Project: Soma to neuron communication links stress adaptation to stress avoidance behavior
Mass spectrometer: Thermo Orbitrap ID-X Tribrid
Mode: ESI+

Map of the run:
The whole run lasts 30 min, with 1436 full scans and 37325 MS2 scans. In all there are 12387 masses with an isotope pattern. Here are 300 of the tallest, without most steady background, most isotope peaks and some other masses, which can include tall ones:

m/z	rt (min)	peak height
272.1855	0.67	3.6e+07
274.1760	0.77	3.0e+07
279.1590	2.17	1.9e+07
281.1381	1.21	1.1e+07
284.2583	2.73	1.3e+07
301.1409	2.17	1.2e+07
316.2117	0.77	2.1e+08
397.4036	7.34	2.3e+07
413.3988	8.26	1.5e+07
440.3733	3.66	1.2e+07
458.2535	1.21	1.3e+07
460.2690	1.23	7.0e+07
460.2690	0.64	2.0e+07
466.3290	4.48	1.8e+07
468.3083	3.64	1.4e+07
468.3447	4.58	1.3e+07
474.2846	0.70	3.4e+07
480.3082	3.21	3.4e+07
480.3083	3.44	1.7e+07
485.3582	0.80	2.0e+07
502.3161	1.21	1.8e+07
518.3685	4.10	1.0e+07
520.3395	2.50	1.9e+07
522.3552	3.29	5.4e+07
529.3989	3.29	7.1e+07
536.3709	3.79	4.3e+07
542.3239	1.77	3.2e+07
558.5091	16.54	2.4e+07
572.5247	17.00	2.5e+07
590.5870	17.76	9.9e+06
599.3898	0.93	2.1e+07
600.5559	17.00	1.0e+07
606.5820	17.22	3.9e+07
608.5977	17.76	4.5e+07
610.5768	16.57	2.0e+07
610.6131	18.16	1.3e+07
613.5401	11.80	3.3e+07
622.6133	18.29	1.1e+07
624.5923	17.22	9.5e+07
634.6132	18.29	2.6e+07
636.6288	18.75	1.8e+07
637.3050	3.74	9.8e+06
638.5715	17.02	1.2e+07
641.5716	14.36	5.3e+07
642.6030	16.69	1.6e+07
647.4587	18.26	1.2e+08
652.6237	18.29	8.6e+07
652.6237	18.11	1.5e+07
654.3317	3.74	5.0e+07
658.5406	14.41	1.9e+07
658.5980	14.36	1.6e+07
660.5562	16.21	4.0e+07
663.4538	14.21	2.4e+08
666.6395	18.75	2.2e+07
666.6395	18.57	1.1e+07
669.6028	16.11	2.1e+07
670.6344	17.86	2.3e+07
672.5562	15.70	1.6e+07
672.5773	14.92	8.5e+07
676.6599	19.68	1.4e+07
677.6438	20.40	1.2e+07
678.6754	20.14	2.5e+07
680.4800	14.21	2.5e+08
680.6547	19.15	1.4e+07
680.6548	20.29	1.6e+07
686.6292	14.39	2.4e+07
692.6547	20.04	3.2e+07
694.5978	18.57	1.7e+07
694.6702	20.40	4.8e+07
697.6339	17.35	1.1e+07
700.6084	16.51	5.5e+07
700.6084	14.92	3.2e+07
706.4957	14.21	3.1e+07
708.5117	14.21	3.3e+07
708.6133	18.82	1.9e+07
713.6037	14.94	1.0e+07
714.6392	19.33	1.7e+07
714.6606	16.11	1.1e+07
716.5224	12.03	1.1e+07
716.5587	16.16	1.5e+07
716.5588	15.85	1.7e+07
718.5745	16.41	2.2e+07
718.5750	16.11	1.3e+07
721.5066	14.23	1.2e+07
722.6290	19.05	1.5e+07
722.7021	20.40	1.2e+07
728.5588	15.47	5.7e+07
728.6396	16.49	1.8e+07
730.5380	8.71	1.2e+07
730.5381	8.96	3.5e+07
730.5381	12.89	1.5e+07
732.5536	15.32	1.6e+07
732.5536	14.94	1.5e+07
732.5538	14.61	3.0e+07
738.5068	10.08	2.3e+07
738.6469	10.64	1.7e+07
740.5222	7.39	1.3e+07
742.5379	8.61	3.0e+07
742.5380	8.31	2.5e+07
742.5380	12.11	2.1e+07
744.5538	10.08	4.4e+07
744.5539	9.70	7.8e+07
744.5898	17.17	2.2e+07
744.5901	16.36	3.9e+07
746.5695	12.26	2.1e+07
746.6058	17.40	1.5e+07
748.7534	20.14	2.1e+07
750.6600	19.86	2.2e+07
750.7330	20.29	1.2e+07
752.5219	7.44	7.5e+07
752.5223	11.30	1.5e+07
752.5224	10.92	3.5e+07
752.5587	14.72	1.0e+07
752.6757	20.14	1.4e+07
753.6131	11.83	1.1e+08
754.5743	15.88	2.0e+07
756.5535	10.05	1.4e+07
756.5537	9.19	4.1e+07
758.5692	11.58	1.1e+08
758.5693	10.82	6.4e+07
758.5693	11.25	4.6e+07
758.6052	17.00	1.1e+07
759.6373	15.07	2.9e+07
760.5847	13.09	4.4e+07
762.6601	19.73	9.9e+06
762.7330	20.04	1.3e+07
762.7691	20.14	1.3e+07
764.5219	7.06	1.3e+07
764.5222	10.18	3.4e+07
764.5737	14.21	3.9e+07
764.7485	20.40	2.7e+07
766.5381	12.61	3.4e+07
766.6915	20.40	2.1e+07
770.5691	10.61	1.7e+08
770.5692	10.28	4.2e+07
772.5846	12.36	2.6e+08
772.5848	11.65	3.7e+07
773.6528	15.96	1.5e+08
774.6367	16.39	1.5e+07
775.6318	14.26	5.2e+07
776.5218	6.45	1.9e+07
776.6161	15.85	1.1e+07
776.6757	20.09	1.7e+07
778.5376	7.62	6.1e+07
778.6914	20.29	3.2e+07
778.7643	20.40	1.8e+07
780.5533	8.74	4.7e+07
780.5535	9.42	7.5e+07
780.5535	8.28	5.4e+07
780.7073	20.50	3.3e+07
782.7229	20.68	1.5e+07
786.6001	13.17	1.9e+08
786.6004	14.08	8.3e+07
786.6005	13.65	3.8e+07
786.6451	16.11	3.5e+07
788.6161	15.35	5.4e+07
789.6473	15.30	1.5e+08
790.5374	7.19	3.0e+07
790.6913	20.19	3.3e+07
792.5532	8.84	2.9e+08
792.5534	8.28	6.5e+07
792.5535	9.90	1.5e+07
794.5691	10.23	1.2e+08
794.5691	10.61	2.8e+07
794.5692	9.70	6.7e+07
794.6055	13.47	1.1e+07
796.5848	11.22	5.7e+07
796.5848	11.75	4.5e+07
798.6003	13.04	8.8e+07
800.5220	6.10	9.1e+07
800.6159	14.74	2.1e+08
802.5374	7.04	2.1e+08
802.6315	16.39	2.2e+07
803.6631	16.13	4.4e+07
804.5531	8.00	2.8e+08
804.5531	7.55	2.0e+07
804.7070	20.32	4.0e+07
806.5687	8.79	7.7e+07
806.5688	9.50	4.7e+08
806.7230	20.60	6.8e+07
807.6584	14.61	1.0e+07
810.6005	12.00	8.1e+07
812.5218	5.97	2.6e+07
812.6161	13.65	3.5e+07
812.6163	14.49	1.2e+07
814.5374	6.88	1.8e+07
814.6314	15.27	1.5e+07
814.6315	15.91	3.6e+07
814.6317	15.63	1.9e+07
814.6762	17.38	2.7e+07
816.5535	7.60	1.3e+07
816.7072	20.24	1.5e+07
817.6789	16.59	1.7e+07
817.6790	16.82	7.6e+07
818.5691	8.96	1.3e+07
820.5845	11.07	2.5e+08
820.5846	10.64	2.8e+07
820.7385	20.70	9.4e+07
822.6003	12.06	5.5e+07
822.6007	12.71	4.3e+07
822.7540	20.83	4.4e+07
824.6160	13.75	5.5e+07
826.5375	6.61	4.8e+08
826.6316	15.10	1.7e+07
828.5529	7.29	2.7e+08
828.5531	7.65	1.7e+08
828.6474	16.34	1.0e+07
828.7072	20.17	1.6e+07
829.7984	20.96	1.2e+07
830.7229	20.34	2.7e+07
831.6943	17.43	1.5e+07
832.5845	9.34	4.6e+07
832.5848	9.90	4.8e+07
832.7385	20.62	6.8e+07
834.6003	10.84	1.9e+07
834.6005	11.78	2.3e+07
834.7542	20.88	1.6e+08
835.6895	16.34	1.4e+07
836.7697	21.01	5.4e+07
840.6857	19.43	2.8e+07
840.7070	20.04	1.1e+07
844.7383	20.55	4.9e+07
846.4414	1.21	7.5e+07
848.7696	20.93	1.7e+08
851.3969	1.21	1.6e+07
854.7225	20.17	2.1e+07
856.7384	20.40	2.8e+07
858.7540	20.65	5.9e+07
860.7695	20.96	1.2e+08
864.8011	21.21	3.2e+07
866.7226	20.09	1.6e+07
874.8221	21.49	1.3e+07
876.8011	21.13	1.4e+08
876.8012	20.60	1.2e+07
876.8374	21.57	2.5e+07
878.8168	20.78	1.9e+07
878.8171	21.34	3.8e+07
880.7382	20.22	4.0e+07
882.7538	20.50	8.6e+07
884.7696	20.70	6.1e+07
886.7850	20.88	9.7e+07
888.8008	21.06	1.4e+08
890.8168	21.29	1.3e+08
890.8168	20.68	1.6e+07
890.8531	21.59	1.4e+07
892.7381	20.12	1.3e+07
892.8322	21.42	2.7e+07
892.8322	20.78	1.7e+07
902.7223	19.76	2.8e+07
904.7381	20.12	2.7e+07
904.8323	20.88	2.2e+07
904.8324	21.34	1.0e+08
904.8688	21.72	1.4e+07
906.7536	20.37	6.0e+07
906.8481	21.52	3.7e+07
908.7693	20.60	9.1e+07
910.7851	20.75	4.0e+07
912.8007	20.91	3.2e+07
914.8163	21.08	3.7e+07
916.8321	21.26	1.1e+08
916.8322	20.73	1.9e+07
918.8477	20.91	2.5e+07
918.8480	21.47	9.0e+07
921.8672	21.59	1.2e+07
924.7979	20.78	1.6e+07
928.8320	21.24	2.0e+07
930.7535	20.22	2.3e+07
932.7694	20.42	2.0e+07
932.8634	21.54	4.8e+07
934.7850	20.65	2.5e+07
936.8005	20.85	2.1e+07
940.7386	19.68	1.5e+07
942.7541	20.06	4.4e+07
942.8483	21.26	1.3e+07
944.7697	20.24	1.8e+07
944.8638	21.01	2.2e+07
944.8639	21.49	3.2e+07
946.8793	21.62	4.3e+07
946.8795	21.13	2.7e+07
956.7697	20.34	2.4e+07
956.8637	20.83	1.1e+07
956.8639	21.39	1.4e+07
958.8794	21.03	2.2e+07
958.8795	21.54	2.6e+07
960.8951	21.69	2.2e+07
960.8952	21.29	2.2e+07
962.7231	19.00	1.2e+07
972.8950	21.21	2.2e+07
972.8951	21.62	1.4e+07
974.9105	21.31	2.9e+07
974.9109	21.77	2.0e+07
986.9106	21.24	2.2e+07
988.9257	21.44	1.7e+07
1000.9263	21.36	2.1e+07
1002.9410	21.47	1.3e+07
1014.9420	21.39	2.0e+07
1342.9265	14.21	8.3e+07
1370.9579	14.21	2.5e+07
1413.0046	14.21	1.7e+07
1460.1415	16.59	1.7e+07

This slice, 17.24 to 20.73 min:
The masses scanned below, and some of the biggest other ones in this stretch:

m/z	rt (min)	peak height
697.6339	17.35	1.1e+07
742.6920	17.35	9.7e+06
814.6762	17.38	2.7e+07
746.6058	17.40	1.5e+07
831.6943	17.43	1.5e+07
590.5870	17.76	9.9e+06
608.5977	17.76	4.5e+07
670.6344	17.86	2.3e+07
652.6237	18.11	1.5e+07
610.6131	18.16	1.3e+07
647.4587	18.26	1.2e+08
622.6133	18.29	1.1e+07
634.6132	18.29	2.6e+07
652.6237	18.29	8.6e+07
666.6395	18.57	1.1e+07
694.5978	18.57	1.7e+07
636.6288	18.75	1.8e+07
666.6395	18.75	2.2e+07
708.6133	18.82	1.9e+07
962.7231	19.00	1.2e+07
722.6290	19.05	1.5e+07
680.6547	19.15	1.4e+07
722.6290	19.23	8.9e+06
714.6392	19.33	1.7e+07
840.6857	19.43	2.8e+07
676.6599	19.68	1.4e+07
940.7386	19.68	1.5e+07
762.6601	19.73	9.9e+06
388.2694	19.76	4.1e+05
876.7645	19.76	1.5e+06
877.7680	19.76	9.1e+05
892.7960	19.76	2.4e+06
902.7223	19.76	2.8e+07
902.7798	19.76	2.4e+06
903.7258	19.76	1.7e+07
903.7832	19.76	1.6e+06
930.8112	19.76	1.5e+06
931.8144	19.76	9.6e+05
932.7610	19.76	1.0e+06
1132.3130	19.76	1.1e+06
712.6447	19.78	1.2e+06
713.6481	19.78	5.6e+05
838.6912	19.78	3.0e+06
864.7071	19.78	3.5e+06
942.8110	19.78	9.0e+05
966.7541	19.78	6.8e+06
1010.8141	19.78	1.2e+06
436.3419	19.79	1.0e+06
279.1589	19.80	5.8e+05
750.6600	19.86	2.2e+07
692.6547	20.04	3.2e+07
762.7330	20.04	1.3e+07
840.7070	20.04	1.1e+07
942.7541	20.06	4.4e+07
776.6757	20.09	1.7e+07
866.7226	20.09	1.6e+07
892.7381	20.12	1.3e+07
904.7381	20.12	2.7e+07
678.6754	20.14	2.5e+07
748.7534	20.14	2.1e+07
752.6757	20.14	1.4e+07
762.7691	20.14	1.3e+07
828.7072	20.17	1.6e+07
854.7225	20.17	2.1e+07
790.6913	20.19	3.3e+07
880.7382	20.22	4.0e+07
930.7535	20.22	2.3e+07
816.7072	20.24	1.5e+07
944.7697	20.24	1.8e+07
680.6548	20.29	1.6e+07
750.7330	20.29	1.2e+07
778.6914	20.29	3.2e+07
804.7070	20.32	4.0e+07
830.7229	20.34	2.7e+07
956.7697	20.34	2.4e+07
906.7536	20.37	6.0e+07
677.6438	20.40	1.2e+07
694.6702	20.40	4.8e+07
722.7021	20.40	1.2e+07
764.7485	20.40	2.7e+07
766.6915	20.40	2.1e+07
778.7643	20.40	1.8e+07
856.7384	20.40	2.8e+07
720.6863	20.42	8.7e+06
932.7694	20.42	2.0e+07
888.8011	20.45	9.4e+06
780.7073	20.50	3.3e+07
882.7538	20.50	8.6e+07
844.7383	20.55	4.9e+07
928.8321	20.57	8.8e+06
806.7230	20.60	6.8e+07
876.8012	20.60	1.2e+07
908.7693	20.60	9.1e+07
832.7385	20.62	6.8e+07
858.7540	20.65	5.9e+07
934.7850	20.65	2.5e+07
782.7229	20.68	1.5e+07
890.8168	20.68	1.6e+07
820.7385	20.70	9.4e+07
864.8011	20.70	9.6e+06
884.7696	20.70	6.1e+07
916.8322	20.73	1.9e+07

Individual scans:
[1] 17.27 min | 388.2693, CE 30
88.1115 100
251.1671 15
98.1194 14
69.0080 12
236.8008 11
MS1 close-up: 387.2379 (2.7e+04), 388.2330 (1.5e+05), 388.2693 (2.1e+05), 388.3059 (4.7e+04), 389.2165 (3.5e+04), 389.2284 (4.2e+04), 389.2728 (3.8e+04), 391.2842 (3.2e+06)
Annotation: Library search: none. Ranked ion formulas (unconfirmed): C20H38NO6+, score 0.61. Small ions: 88.1115 C5H14N+. The spectrum may be mixed.

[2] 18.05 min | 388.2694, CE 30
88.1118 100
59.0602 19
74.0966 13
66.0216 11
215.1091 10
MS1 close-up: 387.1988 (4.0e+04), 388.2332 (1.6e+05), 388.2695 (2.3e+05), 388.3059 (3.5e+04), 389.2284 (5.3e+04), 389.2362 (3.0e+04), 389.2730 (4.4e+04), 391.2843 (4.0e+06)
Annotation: Tentative composition C20H38NO6+. A better scan would help confirm this. Estimated probability 0.88. The spectrum may be mixed.
Peaks:
- m/z 74.0966 C4H12N+
- m/z 88.1118 C5H14N+

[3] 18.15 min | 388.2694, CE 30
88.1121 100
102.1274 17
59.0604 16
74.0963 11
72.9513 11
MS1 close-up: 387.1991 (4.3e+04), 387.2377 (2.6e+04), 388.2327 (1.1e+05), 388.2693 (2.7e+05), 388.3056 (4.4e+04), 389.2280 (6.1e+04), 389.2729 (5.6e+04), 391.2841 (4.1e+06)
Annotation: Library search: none. Ranked ion formulas (unconfirmed): C20H38NO6+, score 0.79. Small ions: 102.1274 C6H16N+, 88.1121 C5H14N+, 74.0963 C4H12N+.

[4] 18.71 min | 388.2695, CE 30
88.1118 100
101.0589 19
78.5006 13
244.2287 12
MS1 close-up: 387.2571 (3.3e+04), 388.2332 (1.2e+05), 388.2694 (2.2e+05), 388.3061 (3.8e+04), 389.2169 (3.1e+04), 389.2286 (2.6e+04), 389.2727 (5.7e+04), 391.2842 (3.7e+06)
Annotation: Tentative composition C20H38NO6+. A better scan would help confirm this. Estimated probability 0.77.
Peaks:
- m/z 88.1118 C5H14N+
- m/z 101.0589 C5H9O2+

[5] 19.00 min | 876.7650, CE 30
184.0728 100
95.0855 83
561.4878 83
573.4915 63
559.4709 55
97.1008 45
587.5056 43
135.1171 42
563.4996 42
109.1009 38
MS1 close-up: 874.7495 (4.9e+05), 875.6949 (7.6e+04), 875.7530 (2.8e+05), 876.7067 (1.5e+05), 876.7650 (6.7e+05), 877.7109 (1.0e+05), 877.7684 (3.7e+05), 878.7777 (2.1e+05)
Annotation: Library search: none. No confident formula. Small ions: 135.1171 C10H15+, 109.1009 C8H13+, 97.1008 C7H13+, 95.0855 C7H11+.

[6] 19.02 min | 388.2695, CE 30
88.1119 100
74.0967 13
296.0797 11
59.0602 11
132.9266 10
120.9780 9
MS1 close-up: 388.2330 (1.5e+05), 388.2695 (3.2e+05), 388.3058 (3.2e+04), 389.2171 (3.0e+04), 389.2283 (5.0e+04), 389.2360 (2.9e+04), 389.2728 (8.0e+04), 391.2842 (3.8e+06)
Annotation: Tentative composition C20H38NO6+. A better scan would help confirm this. Estimated probability 0.79.
Peaks:
- m/z 74.0967 C4H12N+
- m/z 88.1119 C5H14N+

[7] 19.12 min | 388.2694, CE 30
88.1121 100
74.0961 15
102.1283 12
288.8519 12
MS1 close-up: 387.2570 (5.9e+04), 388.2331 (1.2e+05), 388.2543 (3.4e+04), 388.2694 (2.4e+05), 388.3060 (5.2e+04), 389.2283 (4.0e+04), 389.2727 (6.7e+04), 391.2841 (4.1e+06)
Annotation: Tentative composition C20H38NO6+. A better scan would help confirm this. Estimated probability 0.79.
Peaks:
- m/z 74.0961 C4H12N+
- m/z 88.1121 C5H14N+
- m/z 102.1283 C6H16N+

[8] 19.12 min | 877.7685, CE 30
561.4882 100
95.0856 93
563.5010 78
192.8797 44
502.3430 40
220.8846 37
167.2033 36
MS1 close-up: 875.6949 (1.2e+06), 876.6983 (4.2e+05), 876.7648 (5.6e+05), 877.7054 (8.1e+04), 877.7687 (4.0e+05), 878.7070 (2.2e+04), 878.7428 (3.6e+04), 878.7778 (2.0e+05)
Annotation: Tentative composition C54H102NO7+.

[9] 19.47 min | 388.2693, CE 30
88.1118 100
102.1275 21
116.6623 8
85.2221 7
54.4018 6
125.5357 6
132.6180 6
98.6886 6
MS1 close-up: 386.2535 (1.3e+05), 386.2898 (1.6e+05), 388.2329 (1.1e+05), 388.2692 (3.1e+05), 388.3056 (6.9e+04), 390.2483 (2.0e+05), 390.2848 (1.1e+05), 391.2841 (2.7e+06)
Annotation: Tentative composition C20H38NO6+. A better scan would help confirm this. Estimated probability 0.82.
Peaks:
- m/z 88.1118 C5H14N+
- m/z 102.1275 C6H16N+
Possible structures for C20H34O6 [M+NH4]+ (probability):
- TXB2, CCCCCC(O)C=CC1OC(O)CC(O)C1CC=CCCCC(=O)O (0.10)
- other (0.90)

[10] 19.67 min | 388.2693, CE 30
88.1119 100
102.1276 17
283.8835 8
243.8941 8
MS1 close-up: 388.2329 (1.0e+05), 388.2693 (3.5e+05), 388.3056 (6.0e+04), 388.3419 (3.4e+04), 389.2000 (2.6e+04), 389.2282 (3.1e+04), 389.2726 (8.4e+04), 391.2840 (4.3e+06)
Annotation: Tentative composition C20H38NO6+. A better scan would help confirm this. Estimated probability 0.88.
Peaks:
- m/z 88.1119 C5H14N+
- m/z 102.1276 C6H16N+

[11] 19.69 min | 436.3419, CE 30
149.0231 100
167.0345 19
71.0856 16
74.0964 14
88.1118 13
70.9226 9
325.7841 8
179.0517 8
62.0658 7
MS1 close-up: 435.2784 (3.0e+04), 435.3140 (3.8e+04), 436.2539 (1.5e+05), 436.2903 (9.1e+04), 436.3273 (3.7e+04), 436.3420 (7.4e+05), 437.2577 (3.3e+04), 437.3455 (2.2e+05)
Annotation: Ion C26H46NO4+, likely [M+NH4]+ of C26H42O4; structure open. Estimated probability 0.93. Likely class: Benzene and substituted derivatives.
Peaks:
- m/z 71.0856 C5H11+
- m/z 149.0231 C8H5O3+
- m/z 167.0345 C8H7O4+

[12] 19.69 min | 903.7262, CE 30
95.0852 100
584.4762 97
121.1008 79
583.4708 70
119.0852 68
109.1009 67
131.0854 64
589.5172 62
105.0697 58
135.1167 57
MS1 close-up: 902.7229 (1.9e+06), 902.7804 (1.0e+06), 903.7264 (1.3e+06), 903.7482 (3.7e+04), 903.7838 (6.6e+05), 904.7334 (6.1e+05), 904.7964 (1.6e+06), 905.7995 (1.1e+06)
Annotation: Tentative composition C58H96NO6+.

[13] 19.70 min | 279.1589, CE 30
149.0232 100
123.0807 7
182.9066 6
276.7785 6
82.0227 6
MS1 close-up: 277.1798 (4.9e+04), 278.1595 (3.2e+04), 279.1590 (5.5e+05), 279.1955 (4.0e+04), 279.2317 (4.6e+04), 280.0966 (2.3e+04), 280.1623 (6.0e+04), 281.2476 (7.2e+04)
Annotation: Ion C16H23O4+, likely [M+H]+ of C16H22O4; structure open. Estimated probability 0.81. Likely class: Benzene and substituted derivatives.
Peaks:
- m/z 123.0807 C8H11O+
- m/z 149.0232 C8H5O3+
Possible structures for C16H22O4 [M+H]+ (probability):
- Dibutyl phthalate, CCCCOC(=O)c1ccccc1C(=O)OCCCC (0.26)
- Octyl hydrogen phthalate, CCCCCCCCOC(=O)c1ccccc1C(=O)O (0.05)
- Diisobutyl phthalate, CC(C)COC(=O)c1ccccc1C(=O)OCC(C)C (0.04)
- other (0.65)

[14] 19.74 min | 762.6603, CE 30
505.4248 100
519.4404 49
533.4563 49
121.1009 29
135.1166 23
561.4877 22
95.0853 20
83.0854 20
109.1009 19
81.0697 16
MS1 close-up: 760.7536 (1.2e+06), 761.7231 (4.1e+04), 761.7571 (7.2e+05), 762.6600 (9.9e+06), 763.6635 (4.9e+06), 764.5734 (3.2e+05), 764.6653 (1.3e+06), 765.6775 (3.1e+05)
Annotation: Lipid: TG 44:3 (C47H84O6, [M+NH4]+). Only the total of carbons and double bonds is known.
Peaks:
- m/z 81.0697 C6H9+
- m/z 83.0854 C6H11+
- m/z 95.0853 C7H11+
- m/z 109.1009 C8H13+
- m/z 121.1009 C9H13+
- m/z 135.1166 C10H15+
- m/z 505.4248 C32H57O4+
- m/z 519.4404 C33H59O4+
- m/z 533.4563 C34H61O4+
- m/z 561.4877 C36H65O4+

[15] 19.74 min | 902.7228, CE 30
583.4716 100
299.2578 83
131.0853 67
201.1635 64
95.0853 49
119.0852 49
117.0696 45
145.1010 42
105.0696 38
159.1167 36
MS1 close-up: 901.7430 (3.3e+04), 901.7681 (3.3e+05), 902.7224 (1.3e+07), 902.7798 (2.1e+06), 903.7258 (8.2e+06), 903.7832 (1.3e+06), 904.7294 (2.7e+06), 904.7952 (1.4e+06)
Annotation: Level 3: TG 55:10 | C58H92O6 | [M+NH4]+.
Peaks:
- m/z 95.0853 C7H11+
- m/z 105.0696 C8H9+
- m/z 117.0696 C9H9+
- m/z 119.0852 C9H11+
- m/z 131.0853 C10H11+
- m/z 145.1010 C11H13+
- m/z 159.1167 C12H15+
- m/z 201.1635 C15H21+
- m/z 299.2578 C18H35O3+
- m/z 583.4716 C38H63O4+

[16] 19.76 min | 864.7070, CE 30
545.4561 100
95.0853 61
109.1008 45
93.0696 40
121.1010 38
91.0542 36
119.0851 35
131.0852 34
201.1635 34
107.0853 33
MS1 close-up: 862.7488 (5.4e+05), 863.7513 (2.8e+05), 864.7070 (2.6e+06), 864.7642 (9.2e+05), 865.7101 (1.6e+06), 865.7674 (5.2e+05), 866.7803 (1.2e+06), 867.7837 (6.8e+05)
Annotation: [M+NH4]+ of TG 52:8, C55H90O6 (rule-based lipid annotation).
Peaks:
- m/z 91.0542 C7H7+
- m/z 93.0696 C7H9+
- m/z 95.0853 C7H11+
- m/z 107.0853 C8H11+
- m/z 109.1008 C8H13+
- m/z 119.0851 C9H11+
- m/z 121.1010 C9H13+
- m/z 131.0852 C10H11+
- m/z 201.1635 C15H21+
- m/z 545.4561 C35H61O4+

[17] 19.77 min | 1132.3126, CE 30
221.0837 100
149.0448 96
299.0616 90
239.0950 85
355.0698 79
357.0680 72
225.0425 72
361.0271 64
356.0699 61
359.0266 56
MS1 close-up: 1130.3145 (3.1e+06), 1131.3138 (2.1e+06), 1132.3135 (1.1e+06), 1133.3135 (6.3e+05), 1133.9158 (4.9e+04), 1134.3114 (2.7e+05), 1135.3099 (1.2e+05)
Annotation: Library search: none. No confident formula.

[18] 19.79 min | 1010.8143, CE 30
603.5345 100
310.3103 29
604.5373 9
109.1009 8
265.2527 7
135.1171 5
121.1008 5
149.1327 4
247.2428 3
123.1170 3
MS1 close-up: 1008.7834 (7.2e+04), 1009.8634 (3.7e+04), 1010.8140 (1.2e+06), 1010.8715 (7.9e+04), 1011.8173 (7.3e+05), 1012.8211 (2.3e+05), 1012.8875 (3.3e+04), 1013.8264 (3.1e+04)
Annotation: Ion C59H113NO9P+, likely [M+H]+ of C59H112NO9P; structure open. Estimated probability 0.94. Likely class: Glycerophospholipids.
Peaks:
- m/z 109.1009 C8H13+
- m/z 121.1008 C9H13+
- m/z 135.1171 C10H15+
- m/z 265.2527 C18H33O+
- m/z 310.3103 C20H40NO+
- m/z 603.5345 C39H71O4+
Possible structures for C59H112NO9P [M+H]+ (probability):
- CCCCCCCCC=CCCCCCCCC(=O)OCC(COP(=O)(O)OCCNC(=O)CCCCCCCCCCCCCCCCC)OC(=O)CCCCCCCC=CCCCCCCCC (0.44)
- other (0.56)

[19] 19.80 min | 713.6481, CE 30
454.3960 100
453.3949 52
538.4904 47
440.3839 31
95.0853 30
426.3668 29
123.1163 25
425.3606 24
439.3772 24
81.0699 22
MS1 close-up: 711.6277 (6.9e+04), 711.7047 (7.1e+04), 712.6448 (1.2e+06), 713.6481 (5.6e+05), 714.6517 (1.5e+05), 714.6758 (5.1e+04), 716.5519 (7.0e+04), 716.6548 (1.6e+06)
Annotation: The ion is C43H86NO6+. The selected precursor is its M+1 isotope peak.

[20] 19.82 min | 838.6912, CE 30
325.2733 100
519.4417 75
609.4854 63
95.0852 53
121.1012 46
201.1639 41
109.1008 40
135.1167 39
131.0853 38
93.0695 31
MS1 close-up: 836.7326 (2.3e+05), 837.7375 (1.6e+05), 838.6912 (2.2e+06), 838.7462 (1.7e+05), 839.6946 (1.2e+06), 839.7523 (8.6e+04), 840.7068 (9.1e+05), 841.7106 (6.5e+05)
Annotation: The ion is C53H92NO6+. Estimated probability 1.00. Likely class: Glycerolipids.
Peaks:
- m/z 93.0695 C7H9+
- m/z 95.0852 C7H11+
- m/z 109.1008 C8H13+
- m/z 121.1012 C9H13+
- m/z 131.0853 C10H11+
- m/z 135.1167 C10H15+
- m/z 201.1639 C15H21+
- m/z 325.2733 C20H37O3+
- m/z 519.4417 C36H57NO+•
- m/z 609.4854 C40H65O4+

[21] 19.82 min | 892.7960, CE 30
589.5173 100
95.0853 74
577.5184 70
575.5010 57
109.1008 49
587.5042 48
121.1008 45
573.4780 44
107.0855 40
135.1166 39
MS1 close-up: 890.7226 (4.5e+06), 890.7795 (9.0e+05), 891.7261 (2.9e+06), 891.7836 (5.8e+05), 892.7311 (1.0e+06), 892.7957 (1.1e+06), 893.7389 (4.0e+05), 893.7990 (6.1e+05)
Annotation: Tentative composition C55H106NO7+.
Peaks:
- m/z 95.0853 C7H11+
- m/z 107.0855 C8H11+
- m/z 109.1008 C8H13+
- m/z 121.1008 C9H13+
- m/z 135.1166 C10H15+
- m/z 575.5010 C37H67O4+
- m/z 577.5184 C37H69O4+
- m/z 589.5173 C38H69O4+

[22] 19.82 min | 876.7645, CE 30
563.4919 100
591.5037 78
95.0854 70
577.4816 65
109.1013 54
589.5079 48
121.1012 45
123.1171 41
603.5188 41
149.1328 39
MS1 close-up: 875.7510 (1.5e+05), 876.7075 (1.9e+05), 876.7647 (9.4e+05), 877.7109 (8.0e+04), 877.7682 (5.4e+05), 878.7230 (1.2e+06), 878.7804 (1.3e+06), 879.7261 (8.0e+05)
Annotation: The ion is C54H102NO7+. Estimated probability 0.99.
Peaks:
- m/z 95.0854 C7H11+
- m/z 109.1013 C8H13+
- m/z 121.1012 C9H13+
- m/z 123.1171 C9H15+
- m/z 149.1328 C11H17+
- m/z 577.4816 C36H65O5+
- m/z 603.5188 C35H71O7+

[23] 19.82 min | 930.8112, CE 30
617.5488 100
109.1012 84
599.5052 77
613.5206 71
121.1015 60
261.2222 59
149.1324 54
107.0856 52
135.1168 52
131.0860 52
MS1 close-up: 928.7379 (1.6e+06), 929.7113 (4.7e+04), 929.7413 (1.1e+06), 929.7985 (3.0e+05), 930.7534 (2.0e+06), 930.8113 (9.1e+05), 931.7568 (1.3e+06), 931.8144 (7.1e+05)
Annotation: Tentative composition C58H108NO7+. The spectrum may be mixed.
Peaks:
- m/z 107.0856 C8H11+
- m/z 109.1012 C8H13+
- m/z 121.1015 C9H13+
- m/z 131.0860 C10H11+
- m/z 135.1168 C10H15+
- m/z 149.1324 C11H17+
- m/z 617.5488 C40H73O4+

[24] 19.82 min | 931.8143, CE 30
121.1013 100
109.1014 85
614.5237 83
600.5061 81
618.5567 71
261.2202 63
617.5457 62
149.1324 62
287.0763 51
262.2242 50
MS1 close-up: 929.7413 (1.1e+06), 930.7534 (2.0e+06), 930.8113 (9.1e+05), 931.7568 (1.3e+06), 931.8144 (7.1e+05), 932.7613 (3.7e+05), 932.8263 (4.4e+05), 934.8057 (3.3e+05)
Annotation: The ion is C58H108NO7+. Estimated probability 0.91. Likely class: Glycerolipids. The selected precursor is its M+1 isotope peak. The spectrum may be mixed.

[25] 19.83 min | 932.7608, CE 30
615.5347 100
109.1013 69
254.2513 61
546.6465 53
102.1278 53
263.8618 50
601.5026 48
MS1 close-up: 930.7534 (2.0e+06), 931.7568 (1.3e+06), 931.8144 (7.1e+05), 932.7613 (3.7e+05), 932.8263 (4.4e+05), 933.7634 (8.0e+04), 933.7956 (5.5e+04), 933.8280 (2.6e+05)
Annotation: Tentative composition C60H100NO6+. The selected precursor is its M+2 isotope peak. Estimated probability 0.72. The spectrum may be mixed.

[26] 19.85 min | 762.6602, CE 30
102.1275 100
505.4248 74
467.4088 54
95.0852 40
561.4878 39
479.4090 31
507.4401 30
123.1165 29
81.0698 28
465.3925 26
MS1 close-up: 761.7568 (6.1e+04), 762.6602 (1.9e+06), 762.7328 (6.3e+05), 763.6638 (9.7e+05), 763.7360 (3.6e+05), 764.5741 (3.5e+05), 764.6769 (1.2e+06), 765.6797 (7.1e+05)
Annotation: The ion is C47H88NO6+. Estimated probability 0.97. Likely class: Glycerolipids.
Peaks:
- m/z 81.0698 C6H9+
- m/z 95.0852 C7H11+
- m/z 123.1165 C9H15+
- m/z 465.3925 C29H53O4+
- m/z 467.4088 C29H55O4+
- m/z 479.4090 C30H55O4+
- m/z 505.4248 C32H57O4+
- m/z 507.4401 C32H59O4+
- m/z 561.4878 C36H65O4+

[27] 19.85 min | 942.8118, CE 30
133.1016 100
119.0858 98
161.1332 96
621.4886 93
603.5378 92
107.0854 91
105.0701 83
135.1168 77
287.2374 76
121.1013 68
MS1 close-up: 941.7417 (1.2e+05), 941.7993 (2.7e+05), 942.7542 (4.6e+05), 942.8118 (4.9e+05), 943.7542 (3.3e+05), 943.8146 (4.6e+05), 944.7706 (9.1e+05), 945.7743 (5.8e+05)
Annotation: Tentative composition C59H108NO7+.
Peaks:
- m/z 105.0701 C8H9+
- m/z 107.0854 C8H11+
- m/z 119.0858 C9H11+
- m/z 121.1013 C9H13+
- m/z 133.1016 C10H13+
- m/z 135.1168 C10H15+
- m/z 161.1332 C12H17+

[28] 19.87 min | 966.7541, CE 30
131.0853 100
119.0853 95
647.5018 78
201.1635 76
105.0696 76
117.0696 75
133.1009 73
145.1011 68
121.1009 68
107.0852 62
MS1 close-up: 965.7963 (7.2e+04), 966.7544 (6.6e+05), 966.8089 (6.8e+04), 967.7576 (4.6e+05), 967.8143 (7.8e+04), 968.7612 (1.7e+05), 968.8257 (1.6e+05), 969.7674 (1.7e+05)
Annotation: Ion C63H100NO6+, likely [M+NH4]+ of C63H96O6; structure open. Estimated probability 1.00. Likely class: Glycerolipids.
Peaks:
- m/z 105.0696 C8H9+
- m/z 107.0852 C8H11+
- m/z 117.0696 C9H9+
- m/z 119.0853 C9H11+
- m/z 121.1009 C9H13+
- m/z 131.0853 C10H11+
- m/z 133.1009 C10H13+
- m/z 145.1011 C11H13+
- m/z 201.1635 C15H21+
- m/z 647.5018 C43H67O4+

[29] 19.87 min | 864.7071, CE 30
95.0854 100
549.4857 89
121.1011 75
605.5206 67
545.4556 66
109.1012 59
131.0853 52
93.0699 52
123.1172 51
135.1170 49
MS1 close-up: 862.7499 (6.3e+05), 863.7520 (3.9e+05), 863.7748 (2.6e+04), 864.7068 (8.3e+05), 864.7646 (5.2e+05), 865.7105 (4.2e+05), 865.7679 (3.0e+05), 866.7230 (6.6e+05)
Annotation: Tentative composition C55H94NO6+. Estimated probability 0.57.
Peaks:
- m/z 93.0699 C7H9+
- m/z 95.0854 C7H11+
- m/z 109.1012 C8H13+
- m/z 121.1011 C9H13+
- m/z 123.1172 C9H15+
- m/z 131.0853 C10H11+
- m/z 135.1170 C10H15+
- m/z 545.4556 C35H61O4+
- m/z 549.4857 C35H65O4+

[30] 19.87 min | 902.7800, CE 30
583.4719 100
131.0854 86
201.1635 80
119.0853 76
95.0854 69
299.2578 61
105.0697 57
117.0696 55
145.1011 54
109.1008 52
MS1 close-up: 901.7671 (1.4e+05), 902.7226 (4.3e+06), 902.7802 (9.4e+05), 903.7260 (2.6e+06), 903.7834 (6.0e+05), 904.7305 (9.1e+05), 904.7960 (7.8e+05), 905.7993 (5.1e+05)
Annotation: The ion is C56H104NO7+. Estimated probability 0.97. Likely class: Glycerolipids. A better scan would help confirm this. The spectrum may be mixed.
Peaks:
- m/z 95.0854 C7H11+
- m/z 105.0697 C8H9+
- m/z 109.1008 C8H13+
- m/z 117.0696 C9H9+
- m/z 119.0853 C9H11+
- m/z 131.0854 C10H11+
- m/z 145.1011 C11H13+
- m/z 201.1635 C15H21+
- m/z 299.2578 C18H35O3+

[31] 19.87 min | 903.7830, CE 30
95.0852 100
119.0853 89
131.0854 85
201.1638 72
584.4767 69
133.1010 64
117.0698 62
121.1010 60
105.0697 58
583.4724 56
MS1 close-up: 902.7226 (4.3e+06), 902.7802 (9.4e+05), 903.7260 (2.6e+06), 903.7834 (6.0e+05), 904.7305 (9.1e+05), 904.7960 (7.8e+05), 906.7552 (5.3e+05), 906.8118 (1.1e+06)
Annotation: Tentative composition C56H104NO7+. The spectrum may be mixed.

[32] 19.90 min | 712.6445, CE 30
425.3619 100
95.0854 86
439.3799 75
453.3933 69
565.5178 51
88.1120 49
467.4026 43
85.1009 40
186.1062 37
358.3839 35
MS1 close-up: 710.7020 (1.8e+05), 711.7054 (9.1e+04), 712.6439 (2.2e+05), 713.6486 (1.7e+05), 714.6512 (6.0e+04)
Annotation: The ion is C43H86NO6+. Estimated probability 1.00. Likely class: Glycerolipids.
Peaks:
- m/z 85.1009 C6H13+
- m/z 95.0854 C7H11+
- m/z 425.3619 C26H49O4+
- m/z 453.3933 C28H53O4+
- m/z 565.5178 C36H69O4+

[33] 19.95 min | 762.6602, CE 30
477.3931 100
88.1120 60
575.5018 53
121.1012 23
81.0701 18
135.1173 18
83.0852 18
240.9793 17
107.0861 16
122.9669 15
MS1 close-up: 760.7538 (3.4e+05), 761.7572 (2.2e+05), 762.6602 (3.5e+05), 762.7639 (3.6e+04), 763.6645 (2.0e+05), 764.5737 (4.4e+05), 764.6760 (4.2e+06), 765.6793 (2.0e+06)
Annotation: The ion is C47H88NO6+. Estimated probability 0.94. Likely class: Glycerolipids.
Peaks:
- m/z 81.0701 C6H9+
- m/z 83.0852 C6H11+
- m/z 107.0861 C8H11+
- m/z 121.1012 C9H13+
- m/z 135.1173 C10H15+
- m/z 477.3931 C30H53O4+
- m/z 575.5018 C37H67O4+

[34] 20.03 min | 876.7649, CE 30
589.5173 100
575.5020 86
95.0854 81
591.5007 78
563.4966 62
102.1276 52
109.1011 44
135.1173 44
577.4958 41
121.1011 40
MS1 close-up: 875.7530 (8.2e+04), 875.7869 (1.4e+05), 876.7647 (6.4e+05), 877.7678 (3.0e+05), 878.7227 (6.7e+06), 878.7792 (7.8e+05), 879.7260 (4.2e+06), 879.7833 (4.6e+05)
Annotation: The ion is C54H102NO7+. Estimated probability 0.94.
Peaks:
- m/z 95.0854 C7H11+
- m/z 109.1011 C8H13+
- m/z 121.1011 C9H13+
- m/z 135.1173 C10H15+
- m/z 575.5020 C37H67O4+
- m/z 589.5173 C38H69O4+

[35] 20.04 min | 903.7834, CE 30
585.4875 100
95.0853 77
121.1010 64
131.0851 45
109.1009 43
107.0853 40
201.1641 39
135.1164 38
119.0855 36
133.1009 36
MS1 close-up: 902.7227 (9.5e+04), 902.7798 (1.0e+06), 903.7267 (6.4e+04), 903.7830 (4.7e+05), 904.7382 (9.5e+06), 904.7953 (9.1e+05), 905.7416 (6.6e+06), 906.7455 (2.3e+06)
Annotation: Tentative composition C56H104NO7+.

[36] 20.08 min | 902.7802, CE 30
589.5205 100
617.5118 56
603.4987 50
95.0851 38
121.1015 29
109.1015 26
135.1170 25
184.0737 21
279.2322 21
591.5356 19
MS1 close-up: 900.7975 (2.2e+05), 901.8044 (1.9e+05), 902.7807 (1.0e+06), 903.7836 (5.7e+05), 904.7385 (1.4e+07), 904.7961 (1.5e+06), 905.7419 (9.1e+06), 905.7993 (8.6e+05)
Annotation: The ion is C56H104NO7+. Estimated probability 0.99.
Peaks:
- m/z 95.0851 C7H11+
- m/z 109.1015 C8H13+
- m/z 121.1015 C9H13+
- m/z 135.1170 C10H15+
- m/z 279.2322 C18H31O2+
- m/z 603.4987 C38H67O5+
- m/z 617.5118 C39H69O5+

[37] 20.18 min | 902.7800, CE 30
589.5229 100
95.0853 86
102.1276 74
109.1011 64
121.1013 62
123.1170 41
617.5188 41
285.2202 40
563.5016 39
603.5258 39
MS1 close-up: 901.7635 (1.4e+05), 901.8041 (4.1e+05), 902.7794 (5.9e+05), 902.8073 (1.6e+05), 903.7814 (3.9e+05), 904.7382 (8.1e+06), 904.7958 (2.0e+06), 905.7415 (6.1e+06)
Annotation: The ion is C56H104NO7+. Estimated probability 0.97. Likely class: Glycerolipids. A better scan would help confirm this.
Peaks:
- m/z 95.0853 C7H11+
- m/z 109.1011 C8H13+
- m/z 121.1013 C9H13+
- m/z 123.1170 C9H15+
- m/z 285.2202 C20H29O+
- m/z 563.5016 C36H67O4+

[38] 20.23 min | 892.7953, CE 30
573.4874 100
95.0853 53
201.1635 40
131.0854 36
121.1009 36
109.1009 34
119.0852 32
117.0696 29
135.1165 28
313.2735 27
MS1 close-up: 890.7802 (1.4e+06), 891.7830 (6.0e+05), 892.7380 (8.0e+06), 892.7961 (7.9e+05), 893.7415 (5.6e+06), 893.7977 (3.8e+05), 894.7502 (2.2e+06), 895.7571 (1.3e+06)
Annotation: Tentative composition C55H106NO7+. A better scan would help confirm this. Estimated probability 0.73. The spectrum may be mixed.
Peaks:
- m/z 95.0853 C7H11+
- m/z 109.1009 C8H13+
- m/z 117.0696 C9H9+
- m/z 119.0852 C9H11+
- m/z 121.1009 C9H13+
- m/z 131.0854 C10H11+
- m/z 135.1165 C10H15+
- m/z 201.1635 C15H21+
- m/z 313.2735 C19H37O3+

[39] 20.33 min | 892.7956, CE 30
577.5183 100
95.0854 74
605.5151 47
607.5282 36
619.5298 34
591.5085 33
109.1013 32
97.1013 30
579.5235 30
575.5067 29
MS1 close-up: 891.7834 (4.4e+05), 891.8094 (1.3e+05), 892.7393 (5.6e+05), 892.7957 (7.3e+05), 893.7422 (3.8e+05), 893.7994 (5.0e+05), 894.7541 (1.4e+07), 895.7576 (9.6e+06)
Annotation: Tentative composition C55H106NO7+. A better scan would help confirm this. Estimated probability 0.73.
Peaks:
- m/z 95.0854 C7H11+
- m/z 97.1013 C7H13+
- m/z 109.1013 C8H13+
- m/z 577.5183 C37H69O4+
- m/z 607.5282 C38H71O5+
- m/z 619.5298 C39H71O5+

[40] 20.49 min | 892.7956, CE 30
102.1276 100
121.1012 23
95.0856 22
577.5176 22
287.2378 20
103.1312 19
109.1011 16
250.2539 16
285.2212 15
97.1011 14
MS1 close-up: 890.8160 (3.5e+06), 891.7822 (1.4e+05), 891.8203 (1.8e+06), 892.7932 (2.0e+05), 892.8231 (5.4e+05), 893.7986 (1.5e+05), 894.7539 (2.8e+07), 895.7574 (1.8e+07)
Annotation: Tentative composition C55H106NO7+. A better scan would help confirm this. Estimated probability 0.77. The spectrum may be mixed.
Peaks:
- m/z 95.0856 C7H11+
- m/z 97.1011 C7H13+
- m/z 109.1011 C8H13+
- m/z 121.1012 C9H13+
- m/z 285.2212 C20H29O+
- m/z 577.5176 C37H69O4+

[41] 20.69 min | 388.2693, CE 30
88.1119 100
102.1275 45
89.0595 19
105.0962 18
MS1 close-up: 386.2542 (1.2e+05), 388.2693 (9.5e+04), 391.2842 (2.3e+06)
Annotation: Tentative composition C20H38NO6+. Estimated probability 0.89.
Peaks:
- m/z 88.1119 C5H14N+
- m/z 89.0595 C4H9O2+
- m/z 102.1275 C6H16N+

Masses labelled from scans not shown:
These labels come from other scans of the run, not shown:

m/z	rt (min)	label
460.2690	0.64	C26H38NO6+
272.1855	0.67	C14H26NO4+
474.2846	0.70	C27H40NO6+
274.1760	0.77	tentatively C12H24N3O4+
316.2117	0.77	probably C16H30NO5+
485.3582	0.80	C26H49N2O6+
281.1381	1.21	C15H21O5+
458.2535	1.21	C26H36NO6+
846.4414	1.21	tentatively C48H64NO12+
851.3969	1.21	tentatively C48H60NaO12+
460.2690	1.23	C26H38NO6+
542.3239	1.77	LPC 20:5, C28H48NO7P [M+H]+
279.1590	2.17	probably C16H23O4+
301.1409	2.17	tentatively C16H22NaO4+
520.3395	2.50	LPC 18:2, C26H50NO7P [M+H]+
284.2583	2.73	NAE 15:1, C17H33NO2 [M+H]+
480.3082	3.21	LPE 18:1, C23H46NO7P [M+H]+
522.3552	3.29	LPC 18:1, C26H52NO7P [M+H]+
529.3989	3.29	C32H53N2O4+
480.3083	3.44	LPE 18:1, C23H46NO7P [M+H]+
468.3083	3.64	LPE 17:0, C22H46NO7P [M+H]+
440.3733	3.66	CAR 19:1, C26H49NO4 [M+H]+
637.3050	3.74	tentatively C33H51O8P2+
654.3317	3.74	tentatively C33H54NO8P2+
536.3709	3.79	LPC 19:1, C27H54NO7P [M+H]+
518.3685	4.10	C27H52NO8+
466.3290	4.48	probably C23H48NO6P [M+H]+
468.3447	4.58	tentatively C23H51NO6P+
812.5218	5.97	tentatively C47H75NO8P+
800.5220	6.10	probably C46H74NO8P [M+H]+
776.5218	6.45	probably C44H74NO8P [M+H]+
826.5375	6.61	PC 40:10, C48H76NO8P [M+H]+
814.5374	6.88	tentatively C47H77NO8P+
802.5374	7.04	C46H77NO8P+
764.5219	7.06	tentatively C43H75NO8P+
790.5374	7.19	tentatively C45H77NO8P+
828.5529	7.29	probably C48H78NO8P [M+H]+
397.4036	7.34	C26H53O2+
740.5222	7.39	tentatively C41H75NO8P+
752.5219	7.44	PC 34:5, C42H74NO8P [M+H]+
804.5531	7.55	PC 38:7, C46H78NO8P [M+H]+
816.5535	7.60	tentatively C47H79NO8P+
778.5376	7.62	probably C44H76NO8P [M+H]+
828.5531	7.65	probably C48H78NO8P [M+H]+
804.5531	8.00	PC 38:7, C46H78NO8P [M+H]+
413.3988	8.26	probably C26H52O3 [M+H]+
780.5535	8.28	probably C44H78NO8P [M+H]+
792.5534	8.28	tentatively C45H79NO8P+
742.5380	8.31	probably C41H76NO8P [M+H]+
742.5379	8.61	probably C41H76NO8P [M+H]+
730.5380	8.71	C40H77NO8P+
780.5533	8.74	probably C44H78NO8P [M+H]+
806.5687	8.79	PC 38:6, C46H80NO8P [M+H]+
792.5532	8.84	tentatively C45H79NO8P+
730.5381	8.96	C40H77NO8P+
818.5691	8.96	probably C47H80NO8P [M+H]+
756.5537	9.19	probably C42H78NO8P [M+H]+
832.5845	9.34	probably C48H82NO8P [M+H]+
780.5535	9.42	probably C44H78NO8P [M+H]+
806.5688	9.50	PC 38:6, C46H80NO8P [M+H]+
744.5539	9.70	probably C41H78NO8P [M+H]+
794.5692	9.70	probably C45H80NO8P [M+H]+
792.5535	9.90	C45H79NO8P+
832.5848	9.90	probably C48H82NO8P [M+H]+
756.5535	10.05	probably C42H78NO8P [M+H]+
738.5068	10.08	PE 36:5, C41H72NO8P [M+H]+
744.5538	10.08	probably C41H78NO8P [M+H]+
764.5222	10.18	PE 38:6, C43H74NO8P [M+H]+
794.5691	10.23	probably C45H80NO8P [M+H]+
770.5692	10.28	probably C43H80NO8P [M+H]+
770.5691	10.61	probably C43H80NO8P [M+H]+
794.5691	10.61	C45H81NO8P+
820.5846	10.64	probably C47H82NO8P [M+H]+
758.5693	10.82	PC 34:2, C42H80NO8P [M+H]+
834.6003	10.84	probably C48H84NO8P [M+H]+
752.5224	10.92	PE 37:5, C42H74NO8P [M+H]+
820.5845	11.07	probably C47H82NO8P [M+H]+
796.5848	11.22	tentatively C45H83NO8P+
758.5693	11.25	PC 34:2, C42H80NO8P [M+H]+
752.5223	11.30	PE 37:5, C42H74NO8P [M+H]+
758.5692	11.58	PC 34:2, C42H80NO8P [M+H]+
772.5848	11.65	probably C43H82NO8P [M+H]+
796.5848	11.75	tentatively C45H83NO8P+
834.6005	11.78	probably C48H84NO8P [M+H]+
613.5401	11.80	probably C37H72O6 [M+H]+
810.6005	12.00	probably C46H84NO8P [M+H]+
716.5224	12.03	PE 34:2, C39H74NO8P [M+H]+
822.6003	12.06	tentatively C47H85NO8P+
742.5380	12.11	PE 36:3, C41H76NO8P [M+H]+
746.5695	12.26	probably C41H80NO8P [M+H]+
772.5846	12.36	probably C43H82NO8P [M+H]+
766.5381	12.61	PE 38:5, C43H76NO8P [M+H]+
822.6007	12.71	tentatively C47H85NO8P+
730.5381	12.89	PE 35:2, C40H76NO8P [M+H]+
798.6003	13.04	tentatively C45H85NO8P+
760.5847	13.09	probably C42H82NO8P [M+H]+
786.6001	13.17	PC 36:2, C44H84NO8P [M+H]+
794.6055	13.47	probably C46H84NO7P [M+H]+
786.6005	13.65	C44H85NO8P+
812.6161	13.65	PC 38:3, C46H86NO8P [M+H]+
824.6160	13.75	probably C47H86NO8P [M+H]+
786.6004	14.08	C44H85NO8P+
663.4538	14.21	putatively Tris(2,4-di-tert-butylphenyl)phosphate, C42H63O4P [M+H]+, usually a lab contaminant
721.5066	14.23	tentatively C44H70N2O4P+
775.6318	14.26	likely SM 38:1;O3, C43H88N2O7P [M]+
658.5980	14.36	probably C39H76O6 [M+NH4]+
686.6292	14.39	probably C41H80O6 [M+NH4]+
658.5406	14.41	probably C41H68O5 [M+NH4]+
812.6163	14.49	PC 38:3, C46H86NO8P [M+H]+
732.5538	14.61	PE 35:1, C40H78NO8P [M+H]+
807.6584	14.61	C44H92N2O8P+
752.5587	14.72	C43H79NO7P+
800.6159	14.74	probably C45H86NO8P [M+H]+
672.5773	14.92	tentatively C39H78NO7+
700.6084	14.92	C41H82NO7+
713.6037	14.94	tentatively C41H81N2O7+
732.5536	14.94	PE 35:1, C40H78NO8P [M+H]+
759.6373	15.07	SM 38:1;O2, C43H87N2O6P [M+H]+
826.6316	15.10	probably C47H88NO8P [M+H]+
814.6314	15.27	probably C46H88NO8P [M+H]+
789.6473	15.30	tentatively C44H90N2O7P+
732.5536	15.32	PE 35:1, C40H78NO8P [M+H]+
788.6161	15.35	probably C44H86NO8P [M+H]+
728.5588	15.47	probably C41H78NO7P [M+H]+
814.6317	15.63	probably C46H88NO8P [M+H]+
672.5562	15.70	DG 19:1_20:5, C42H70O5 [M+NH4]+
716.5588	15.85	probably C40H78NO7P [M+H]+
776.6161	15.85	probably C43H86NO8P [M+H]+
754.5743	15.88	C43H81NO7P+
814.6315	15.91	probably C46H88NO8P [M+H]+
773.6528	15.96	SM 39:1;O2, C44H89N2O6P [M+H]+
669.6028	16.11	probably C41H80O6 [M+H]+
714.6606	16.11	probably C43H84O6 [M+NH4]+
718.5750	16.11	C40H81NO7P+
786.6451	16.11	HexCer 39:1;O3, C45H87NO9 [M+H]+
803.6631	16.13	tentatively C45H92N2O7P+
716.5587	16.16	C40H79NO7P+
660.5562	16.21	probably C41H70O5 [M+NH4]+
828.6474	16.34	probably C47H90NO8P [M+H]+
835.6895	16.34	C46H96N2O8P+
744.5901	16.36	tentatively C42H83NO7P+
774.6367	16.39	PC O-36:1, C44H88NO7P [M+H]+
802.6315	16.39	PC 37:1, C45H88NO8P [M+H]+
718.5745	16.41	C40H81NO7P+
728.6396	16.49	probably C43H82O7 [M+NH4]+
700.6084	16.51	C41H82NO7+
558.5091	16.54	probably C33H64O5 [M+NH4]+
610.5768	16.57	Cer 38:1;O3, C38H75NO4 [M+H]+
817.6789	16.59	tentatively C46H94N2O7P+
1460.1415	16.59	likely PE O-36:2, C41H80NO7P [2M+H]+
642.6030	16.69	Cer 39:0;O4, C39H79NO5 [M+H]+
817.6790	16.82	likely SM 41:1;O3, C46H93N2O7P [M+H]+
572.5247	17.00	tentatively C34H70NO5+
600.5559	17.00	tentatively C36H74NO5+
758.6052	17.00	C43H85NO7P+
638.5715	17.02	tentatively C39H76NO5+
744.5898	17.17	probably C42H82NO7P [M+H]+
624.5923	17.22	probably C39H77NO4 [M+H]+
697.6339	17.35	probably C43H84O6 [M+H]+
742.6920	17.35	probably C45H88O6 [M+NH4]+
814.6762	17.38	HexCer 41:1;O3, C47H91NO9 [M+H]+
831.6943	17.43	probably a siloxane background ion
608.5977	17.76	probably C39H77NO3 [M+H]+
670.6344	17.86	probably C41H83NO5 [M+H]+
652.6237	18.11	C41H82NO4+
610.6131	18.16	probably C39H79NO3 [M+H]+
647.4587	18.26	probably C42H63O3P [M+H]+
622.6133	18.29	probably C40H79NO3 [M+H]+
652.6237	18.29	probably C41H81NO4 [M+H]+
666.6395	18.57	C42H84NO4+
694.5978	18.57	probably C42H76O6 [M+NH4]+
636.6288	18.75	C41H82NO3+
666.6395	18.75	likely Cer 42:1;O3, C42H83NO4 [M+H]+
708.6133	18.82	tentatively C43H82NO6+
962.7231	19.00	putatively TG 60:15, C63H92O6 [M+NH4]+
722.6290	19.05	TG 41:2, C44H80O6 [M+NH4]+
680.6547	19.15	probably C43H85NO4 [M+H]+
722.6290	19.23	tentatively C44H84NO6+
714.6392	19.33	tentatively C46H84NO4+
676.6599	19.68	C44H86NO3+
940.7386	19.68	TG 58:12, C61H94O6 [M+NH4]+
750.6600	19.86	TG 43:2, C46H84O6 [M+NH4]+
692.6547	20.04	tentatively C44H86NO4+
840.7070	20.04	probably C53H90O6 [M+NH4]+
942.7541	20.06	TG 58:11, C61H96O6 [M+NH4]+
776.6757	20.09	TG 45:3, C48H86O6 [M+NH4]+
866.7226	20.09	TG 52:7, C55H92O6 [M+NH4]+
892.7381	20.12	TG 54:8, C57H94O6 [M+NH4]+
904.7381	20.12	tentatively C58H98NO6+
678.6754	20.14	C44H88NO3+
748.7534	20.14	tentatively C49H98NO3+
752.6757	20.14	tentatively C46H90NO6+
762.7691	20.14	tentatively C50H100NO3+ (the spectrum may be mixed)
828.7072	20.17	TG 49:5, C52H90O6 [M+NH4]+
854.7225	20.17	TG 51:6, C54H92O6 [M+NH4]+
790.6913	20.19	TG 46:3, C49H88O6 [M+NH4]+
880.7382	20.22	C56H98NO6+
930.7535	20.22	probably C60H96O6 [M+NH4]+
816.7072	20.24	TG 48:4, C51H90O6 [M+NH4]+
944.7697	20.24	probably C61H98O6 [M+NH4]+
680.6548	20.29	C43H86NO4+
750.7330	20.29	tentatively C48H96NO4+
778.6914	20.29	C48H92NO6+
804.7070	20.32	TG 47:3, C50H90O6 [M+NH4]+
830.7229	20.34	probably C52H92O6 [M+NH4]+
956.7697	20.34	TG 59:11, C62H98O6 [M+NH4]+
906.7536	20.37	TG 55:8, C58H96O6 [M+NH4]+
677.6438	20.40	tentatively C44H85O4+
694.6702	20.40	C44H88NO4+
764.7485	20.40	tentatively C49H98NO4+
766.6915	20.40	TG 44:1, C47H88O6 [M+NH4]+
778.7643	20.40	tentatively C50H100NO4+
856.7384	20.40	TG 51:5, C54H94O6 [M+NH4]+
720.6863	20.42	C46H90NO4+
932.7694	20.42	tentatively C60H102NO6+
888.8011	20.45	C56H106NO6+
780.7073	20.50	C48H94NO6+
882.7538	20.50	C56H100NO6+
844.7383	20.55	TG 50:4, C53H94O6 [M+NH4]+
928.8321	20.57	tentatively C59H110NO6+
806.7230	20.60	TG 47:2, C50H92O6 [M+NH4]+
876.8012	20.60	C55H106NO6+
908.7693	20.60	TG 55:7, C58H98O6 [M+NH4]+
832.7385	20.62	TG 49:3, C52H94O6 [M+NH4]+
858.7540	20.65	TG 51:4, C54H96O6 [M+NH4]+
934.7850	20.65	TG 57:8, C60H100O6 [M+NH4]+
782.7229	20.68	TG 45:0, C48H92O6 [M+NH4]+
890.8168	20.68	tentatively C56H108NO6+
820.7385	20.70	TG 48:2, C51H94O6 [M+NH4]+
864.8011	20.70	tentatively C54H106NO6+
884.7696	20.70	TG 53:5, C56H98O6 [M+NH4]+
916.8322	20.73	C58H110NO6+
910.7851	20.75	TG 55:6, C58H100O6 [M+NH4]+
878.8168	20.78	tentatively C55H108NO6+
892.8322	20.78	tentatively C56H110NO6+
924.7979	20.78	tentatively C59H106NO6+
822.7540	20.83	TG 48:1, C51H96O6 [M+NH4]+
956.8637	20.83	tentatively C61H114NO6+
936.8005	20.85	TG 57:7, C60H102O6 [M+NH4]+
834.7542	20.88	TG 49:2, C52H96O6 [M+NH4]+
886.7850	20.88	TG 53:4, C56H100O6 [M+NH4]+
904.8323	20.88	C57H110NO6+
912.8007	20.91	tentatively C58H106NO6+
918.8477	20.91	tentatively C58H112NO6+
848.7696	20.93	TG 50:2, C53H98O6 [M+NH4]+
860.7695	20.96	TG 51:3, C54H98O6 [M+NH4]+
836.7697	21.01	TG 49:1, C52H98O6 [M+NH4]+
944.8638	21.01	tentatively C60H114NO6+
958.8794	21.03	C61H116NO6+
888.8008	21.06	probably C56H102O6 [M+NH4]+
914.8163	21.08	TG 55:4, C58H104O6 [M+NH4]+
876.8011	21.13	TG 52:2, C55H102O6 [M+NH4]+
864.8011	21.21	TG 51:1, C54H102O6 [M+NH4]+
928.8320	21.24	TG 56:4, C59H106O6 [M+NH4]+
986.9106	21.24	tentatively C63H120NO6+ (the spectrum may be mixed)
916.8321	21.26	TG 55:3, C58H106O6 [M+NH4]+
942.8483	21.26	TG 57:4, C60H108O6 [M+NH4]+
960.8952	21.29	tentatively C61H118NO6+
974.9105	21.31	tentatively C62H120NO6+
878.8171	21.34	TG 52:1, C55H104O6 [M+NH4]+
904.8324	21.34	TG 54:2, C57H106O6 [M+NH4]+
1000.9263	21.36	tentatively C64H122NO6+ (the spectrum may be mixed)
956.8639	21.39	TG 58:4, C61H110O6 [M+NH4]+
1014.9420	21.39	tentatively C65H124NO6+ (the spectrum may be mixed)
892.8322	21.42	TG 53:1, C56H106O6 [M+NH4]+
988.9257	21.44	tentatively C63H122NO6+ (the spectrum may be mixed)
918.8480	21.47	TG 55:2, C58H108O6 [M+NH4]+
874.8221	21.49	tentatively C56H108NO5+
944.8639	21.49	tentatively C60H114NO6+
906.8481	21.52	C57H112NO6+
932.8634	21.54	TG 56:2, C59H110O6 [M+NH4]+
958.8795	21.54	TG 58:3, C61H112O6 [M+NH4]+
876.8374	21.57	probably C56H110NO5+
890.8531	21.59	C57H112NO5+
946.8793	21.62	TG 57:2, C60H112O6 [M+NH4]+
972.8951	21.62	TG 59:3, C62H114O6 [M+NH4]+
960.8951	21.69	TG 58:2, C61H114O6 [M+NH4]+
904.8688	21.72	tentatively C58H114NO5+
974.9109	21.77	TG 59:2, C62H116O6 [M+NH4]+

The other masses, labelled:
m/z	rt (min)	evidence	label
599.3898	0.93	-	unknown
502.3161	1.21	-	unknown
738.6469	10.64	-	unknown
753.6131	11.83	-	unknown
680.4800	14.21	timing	probably [M+NH4]+ of the molecule that gives 663.4538 (putatively Tris(2,4-di-tert-butylphenyl)phosphate), usually a lab contaminant
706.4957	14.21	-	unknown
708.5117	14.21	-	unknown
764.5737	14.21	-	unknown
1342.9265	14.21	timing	probably [2M+NH4]+ of the molecule that gives 663.4538 (putatively Tris(2,4-di-tert-butylphenyl)phosphate), usually a lab contaminant
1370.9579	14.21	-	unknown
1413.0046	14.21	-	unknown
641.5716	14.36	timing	probably [M+H]+ of the molecule that gives 658.5980 (C39H76O6)
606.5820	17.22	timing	probably [M+H-H2O]+ of the molecule that gives 624.5923 (C39H77NO4)
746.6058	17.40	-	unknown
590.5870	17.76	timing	probably [M+H-H2O]+ of the molecule that gives 608.5977 (C39H77NO3)
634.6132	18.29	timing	probably [M+H-H2O]+ of the molecule that gives 652.6237 (C41H81NO4)
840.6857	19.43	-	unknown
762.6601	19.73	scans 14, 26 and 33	TG 44:3, C47H84O6 [M+NH4]+
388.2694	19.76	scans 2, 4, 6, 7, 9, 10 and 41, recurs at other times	tentatively C20H38NO6+ (the spectrum may be mixed) (perhaps background, or a peak's tail)
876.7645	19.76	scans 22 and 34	C54H102NO7+
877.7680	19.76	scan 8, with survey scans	probably an isotope peak of 876.7645
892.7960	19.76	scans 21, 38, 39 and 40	tentatively C55H106NO7+
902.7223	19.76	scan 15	TG 55:10, C58H92O6 [M+NH4]+
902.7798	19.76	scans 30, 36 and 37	probably C56H104NO7+ (the spectrum may be mixed)
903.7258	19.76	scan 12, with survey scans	probably an isotope peak of 902.7223
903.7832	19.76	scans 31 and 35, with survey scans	probably an isotope peak of 902.7798
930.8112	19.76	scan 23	tentatively C58H108NO7+ (the spectrum may be mixed)
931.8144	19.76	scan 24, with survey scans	probably an isotope peak of 930.8112
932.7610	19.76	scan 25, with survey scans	probably an isotope peak of 930.7534
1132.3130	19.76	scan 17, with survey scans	probably an isotope peak of 1130.3145
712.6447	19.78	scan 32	C43H86NO6+
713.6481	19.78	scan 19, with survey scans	probably an isotope peak of 712.6447
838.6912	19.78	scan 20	C53H92NO6+
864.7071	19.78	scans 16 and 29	TG 52:8, C55H90O6 [M+NH4]+
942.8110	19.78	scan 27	tentatively C59H108NO7+
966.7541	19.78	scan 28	probably C63H96O6 [M+NH4]+
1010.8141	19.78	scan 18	probably C59H112NO9P [M+H]+
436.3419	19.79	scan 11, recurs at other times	probably C26H42O4 [M+NH4]+ (perhaps background, or a peak's tail)
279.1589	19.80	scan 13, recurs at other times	probably C16H22O4 [M+H]+ (perhaps background, or a peak's tail)
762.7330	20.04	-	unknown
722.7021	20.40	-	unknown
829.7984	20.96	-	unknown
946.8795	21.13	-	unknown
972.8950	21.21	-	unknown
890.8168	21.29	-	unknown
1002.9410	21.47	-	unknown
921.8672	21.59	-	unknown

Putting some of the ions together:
- At 14.21 min, 3 masses probably come from one molecule, putatively Tris(2,4-di-tert-butylphenyl)phosphate (C42H63O4P), usually a lab contaminant: 663.4538 [M+H]+, 680.4800 [M+NH4]+ and 1342.9265 [2M+NH4]+.
- At 14.36 min, 2 masses probably come from one molecule, C39H76O6: 658.5980 [M+NH4]+ and 641.5716 [M+H]+.
- At 17.22 min, 2 masses probably come from one molecule, C39H77NO4: 624.5923 [M+H]+ and 606.5820 [M+H-H2O]+.
- At 17.76 min, 2 masses probably come from one molecule, C39H77NO3: 608.5977 [M+H]+ and 590.5870 [M+H-H2O]+.
- At 18.29 min, 2 masses probably come from one molecule, C41H81NO4: 652.6237 [M+H]+ and 634.6132 [M+H-H2O]+.